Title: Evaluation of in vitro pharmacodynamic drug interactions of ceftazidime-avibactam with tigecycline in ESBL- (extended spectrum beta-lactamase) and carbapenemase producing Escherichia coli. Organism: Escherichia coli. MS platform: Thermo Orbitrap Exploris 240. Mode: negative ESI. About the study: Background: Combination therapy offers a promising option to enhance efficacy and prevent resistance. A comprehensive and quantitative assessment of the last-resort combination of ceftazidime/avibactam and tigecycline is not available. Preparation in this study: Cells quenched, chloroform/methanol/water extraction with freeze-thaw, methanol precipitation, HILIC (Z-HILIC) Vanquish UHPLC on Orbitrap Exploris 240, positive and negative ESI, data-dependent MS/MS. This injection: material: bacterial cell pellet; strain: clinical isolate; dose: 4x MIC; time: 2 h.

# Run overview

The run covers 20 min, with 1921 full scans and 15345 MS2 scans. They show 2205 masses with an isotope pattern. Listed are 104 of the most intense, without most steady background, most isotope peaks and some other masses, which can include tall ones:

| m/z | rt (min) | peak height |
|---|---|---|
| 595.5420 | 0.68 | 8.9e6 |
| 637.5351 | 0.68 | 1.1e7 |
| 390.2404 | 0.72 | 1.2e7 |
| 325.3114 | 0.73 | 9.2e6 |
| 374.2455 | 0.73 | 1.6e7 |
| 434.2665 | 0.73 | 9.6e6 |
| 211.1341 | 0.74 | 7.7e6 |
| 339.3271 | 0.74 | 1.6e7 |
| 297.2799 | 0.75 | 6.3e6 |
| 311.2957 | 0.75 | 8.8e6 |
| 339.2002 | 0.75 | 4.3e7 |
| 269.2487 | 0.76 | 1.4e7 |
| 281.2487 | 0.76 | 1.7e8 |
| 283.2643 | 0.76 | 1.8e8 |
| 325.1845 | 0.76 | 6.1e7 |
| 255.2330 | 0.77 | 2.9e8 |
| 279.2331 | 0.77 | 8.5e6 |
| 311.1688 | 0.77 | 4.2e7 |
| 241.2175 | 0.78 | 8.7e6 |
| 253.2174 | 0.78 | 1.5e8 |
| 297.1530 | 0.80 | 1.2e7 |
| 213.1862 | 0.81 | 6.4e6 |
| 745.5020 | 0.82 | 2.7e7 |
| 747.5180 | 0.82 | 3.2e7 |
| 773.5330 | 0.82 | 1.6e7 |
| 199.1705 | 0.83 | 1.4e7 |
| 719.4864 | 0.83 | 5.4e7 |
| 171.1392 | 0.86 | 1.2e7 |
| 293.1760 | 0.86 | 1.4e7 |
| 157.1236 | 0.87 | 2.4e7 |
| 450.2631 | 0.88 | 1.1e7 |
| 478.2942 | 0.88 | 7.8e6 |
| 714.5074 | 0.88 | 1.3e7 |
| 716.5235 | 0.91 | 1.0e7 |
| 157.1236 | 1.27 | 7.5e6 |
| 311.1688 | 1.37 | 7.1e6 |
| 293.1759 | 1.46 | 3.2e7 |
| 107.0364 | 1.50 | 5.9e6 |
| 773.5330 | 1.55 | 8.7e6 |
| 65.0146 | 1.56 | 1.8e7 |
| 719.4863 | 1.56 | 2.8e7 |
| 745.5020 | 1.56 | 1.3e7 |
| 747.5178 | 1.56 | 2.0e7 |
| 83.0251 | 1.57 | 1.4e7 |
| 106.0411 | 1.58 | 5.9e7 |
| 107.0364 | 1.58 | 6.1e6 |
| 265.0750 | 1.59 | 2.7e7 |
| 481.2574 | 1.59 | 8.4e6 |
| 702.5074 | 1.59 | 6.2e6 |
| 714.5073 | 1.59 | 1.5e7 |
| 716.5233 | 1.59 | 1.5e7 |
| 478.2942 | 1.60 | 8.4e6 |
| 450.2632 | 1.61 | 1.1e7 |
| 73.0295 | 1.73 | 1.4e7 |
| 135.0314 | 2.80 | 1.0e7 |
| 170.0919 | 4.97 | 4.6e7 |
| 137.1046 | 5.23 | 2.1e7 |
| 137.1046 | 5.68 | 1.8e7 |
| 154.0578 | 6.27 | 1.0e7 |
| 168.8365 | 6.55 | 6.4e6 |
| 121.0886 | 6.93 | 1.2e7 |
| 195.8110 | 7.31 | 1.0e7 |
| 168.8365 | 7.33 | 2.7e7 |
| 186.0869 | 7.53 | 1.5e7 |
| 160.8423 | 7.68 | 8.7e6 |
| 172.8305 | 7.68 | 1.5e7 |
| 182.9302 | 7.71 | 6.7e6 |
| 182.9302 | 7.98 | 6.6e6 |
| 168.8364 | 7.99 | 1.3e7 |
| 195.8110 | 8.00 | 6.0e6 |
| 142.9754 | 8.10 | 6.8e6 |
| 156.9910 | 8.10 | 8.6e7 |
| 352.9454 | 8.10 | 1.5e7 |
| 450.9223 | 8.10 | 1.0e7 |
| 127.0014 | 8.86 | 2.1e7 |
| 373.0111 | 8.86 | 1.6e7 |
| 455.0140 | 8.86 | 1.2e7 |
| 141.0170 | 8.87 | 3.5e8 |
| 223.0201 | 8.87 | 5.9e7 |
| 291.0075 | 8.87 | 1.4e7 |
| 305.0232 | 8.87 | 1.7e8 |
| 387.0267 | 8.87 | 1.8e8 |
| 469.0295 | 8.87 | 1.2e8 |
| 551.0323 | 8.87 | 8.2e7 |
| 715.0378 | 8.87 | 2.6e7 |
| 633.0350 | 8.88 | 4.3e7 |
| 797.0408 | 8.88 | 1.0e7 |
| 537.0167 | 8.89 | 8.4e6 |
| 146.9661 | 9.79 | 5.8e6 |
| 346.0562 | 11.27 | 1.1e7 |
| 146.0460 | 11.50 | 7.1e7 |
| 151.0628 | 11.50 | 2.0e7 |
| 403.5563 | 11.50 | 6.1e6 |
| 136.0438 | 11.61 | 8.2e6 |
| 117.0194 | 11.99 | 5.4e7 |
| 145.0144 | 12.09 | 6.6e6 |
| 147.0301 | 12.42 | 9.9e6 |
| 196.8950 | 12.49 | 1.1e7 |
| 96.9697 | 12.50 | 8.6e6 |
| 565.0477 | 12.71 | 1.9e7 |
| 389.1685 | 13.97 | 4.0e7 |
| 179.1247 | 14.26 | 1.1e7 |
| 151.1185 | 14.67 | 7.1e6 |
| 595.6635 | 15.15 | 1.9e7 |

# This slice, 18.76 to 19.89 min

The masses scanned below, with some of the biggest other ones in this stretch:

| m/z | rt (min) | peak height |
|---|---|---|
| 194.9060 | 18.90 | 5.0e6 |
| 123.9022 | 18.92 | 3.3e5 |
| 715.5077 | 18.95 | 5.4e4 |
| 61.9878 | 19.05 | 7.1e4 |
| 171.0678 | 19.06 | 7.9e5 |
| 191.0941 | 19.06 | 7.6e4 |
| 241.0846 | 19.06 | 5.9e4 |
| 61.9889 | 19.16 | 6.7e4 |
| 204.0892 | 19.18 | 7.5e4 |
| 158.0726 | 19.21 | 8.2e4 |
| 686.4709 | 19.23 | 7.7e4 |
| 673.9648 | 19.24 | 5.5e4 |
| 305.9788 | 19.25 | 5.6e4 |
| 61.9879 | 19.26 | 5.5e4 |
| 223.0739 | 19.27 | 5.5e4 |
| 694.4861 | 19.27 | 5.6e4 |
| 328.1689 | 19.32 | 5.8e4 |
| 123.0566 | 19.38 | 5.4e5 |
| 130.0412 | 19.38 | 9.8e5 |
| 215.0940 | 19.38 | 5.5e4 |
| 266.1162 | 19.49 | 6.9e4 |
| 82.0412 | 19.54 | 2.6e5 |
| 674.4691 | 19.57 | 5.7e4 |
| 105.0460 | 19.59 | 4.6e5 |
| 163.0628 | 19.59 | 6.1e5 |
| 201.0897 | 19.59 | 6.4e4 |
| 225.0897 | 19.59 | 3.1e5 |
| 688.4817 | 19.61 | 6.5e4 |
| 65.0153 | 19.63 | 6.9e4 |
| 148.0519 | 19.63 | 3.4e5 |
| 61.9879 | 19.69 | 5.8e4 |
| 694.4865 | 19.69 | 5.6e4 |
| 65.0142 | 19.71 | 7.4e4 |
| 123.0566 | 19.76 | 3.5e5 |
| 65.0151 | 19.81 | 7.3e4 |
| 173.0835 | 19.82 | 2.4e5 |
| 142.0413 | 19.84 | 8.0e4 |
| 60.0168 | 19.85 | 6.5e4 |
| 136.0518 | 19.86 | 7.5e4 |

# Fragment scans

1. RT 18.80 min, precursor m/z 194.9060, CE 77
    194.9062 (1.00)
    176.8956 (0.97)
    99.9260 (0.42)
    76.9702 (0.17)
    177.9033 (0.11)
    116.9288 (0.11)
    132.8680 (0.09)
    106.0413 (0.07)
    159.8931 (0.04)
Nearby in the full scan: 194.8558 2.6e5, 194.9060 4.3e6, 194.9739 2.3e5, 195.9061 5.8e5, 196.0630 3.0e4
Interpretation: Reads as inorganic or metal-containing ion.

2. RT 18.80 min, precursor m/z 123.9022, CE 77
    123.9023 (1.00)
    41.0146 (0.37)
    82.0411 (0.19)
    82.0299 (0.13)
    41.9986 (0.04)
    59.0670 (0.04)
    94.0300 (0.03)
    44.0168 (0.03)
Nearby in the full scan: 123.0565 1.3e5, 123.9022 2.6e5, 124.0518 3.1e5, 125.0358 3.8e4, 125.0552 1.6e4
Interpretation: Not annotated. The spectrum may be mixed.

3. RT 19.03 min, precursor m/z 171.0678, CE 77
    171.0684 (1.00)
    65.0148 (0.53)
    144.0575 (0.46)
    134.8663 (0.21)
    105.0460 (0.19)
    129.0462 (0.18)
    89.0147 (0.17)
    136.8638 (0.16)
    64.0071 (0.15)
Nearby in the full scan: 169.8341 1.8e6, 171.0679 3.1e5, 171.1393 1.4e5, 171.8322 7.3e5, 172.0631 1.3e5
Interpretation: Ion C9H7N4-, likely [M-H]- of C9H8N4; structure open.
Annotated peaks: 64.0071: C3N2-•; 65.0148: C3HN2- loss of C6H6N2; 105.0460: C6H5N2- loss of C3H2N2; 129.0462: C8H5N2- loss of CH2N2; 144.0575: C8H6N3- loss of HCN; 171.0684: precursor
Candidates for C9H8N4 [M-H]-, with the chance of each: 2,2-dimethylpropane-1,1,3,3-tetracarbonitrile, CC(C)(C(C#N)C#N)C(C#N)C#N (7%); 2-ethylpropane-1,1,3,3-tetracarbonitrile, CCC(C(C#N)C#N)C(C#N)C#N (7%); 2-amino-4,6-dimethylpyridine-3,5-dicarbonitrile, Cc1nc(N)c(C#N)c(C)c1C#N (6%); 3,3-bis(cyanomethyl)pentanedinitrile, N#CCC(CC#N)(CC#N)CC#N (3%); other (77%)

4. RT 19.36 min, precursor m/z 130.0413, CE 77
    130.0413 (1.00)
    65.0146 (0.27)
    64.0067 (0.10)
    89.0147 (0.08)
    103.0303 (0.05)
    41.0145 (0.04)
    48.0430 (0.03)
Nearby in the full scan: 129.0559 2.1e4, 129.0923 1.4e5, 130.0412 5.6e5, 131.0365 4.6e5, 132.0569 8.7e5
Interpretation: Ion formula C7H4N3-; adduct and structure open.
Annotated peaks: 64.0067: C3N2-•; 65.0146: C3HN2- loss of C4H3N; 130.0413: precursor

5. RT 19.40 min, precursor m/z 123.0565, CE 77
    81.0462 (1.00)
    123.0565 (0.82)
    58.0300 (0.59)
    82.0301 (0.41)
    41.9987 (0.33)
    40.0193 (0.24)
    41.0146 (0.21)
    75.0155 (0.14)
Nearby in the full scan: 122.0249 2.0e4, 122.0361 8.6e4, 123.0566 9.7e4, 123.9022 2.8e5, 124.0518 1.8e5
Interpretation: Ion C6H7N2O-, likely [M-H]- of C6H8N2O; structure open.
Annotated peaks: 40.0193: C2H2N- loss of C4H5NO; 41.9987: CNO- loss of C5H7N; 58.0300: C2H4NO- loss of C4H3N; 81.0462: C4H5N2- loss of C2H2O; 82.0301: C4H4NO- loss of C2H3N; 123.0565: precursor
Candidates for C6H8N2O [M-H]-, with the chance of each: 2-methyl-4-methylidene-1H-pyrimidin-6-one, C=C1CC(=O)NC(C)=N1 (15%); N-[(E)-1-cyanoprop-1-en-2-yl]acetamide, CC(=O)NC(C)=CC#N (15%); N-(2H-pyrrol-5-yl)acetamide, CC(=O)NC1=NCC=C1 (15%); other (55%)

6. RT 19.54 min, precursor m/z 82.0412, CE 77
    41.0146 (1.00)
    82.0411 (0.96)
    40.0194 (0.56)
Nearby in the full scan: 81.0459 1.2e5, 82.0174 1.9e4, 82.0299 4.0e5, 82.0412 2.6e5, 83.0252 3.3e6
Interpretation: Ion formula C3H4N3-; adduct and structure open.
Annotated peaks: 40.0194: C2H2N- loss of CH2N2; 82.0411: precursor

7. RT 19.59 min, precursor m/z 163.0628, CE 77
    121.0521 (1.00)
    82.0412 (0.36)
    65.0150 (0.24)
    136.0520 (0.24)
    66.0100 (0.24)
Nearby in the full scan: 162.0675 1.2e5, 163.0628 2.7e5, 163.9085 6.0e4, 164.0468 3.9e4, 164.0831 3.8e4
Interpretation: Ion C7H7N4O-, likely [M-H]- of C7H8N4O; structure open.
Annotated peaks: 65.0150: C3HN2- loss of C4H6N2O; 82.0412: C3H4N3- loss of C4H3NO; 121.0521: C5H5N4- loss of C2H2O; 136.0520: C6H6N3O- loss of HCN
Candidates for C7H8N4O [M-H]-, with the chance of each: CC(=O)Nc1ccnn1CC#N (in silico) (15%); N-[1-(cyanomethyl)pyrazol-3-yl]acetamide, CC(=O)Nc1ccn(CC#N)n1 (10%); other (75%)

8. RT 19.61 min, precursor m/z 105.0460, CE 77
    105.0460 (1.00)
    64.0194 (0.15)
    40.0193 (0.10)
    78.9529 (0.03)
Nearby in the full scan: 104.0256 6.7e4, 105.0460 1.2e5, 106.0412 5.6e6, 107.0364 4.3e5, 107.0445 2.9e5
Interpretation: Ion formula C6H5N2-; adduct and structure open.
Annotated peaks: 40.0193: C2H2N- loss of C4H3N; 64.0194: C4H2N- loss of C2H3N; 105.0460: precursor

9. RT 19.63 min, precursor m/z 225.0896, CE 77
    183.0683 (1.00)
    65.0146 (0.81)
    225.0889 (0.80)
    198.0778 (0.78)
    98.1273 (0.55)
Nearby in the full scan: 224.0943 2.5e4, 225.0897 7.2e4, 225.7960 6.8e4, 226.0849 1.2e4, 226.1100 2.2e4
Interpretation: Ion C11H9N6-, likely [M-H]- of C11H10N6; structure open.
Annotated peaks: 65.0146: C3HN2- loss of C8H8N4; 183.0683: C10H7N4- loss of CH2N2; 198.0778: C10H8N5- loss of HCN; 225.0889: precursor

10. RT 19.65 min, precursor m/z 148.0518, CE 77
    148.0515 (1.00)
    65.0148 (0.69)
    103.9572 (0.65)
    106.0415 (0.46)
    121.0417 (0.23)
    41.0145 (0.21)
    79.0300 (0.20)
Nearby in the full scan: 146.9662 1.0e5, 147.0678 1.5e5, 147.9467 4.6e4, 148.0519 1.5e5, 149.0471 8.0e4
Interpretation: Ion C7H6N3O-, likely [M-H]- of C7H7N3O; structure open.
Annotated peaks: 65.0148: C3HN2- loss of C4H5NO; 79.0300: C4H3N2- loss of C3H3NO; 106.0415: C5H4N3- loss of C2H2O; 121.0417: C6H5N2O- loss of HCN; 148.0515: precursor
Candidates for C7H7N3O [M-H]-, with the chance of each: 5-methyl-1H-pyrazolo[1,5-a]pyrimidin-7-one, Cc1cc(=O)n2[nH]ccc2n1 (10%); 4-amino-6-methyl-2-oxo-1H-pyridine-3-carbonitrile, Cc1cc(N)c(C#N)c(=O)[nH]1 (3%); other (87%)

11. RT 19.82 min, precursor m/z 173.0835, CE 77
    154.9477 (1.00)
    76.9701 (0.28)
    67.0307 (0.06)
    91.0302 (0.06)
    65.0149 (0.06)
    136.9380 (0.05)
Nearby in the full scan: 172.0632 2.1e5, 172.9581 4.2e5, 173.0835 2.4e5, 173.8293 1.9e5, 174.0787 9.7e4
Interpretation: No confident match or formula. The spectrum may be mixed.

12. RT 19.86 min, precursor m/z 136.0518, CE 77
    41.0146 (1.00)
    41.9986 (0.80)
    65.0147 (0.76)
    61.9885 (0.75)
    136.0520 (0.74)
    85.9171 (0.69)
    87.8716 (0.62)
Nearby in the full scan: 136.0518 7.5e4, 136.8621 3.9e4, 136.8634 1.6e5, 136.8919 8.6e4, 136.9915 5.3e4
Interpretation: Ion formula C6H6N3O-; adduct and structure open.
Annotated peaks: 41.9986: CNO- loss of C5H6N2; 65.0147: C3HN2- loss of C3H5NO; 136.0520: precursor

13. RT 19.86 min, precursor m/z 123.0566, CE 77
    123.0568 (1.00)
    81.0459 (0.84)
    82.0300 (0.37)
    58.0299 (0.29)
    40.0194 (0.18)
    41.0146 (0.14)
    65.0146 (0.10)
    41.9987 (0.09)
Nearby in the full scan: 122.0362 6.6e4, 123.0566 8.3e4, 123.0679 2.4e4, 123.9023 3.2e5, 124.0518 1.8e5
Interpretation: Ion formula C6H7N2O-; adduct and structure open.
Annotated peaks: 40.0194: C2H2N- loss of C4H5NO; 41.9987: CNO- loss of C5H7N; 58.0299: C2H4NO- loss of C4H3N; 65.0146: C3HN2- loss of C3H6O; 81.0459: C4H5N2- loss of C2H2O; 82.0300: C4H4NO- loss of C2H3N; 123.0568: precursor

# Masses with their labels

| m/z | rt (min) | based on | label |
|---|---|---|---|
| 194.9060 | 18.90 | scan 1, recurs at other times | probably an inorganic or metal-containing ion (perhaps background, or a peak's tail) |
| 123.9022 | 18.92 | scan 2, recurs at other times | unknown (perhaps background, or a peak's tail) |
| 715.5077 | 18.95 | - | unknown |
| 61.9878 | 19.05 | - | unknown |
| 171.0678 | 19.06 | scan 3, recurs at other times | probably C9H8N4 [M-H]- (perhaps background, or a peak's tail) |
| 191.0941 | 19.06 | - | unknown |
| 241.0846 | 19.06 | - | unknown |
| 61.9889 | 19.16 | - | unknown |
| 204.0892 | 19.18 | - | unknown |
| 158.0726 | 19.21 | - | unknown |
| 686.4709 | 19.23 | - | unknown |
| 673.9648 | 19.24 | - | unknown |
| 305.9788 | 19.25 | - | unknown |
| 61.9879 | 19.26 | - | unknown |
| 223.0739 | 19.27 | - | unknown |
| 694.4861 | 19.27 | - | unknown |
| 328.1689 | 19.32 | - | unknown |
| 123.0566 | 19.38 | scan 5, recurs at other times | probably C6H8N2O [M-H]- (perhaps background, or a peak's tail) |
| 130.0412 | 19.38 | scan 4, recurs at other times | C7H4N3- (perhaps background, or a peak's tail) |
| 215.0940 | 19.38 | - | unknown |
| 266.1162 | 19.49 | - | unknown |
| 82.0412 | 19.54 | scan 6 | C3H4N3- |
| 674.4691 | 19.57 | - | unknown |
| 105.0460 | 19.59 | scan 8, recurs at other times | C6H5N2- (perhaps background, or a peak's tail) |
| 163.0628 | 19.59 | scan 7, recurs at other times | probably C7H8N4O [M-H]- (perhaps background, or a peak's tail) |
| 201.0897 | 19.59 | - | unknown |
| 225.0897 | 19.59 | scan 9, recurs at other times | probably C11H10N6 [M-H]- (perhaps background, or a peak's tail) |
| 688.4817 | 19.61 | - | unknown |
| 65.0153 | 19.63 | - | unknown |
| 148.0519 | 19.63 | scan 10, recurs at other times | probably C7H7N3O [M-H]- (perhaps background, or a peak's tail) |
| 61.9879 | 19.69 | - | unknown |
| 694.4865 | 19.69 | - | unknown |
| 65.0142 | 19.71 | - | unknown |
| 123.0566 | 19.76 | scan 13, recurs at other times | C6H7N2O- (perhaps background, or a peak's tail) |
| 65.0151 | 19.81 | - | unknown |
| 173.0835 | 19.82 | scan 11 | unknown |
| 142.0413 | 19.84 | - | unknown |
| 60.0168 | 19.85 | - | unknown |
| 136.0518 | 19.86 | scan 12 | C6H6N3O- |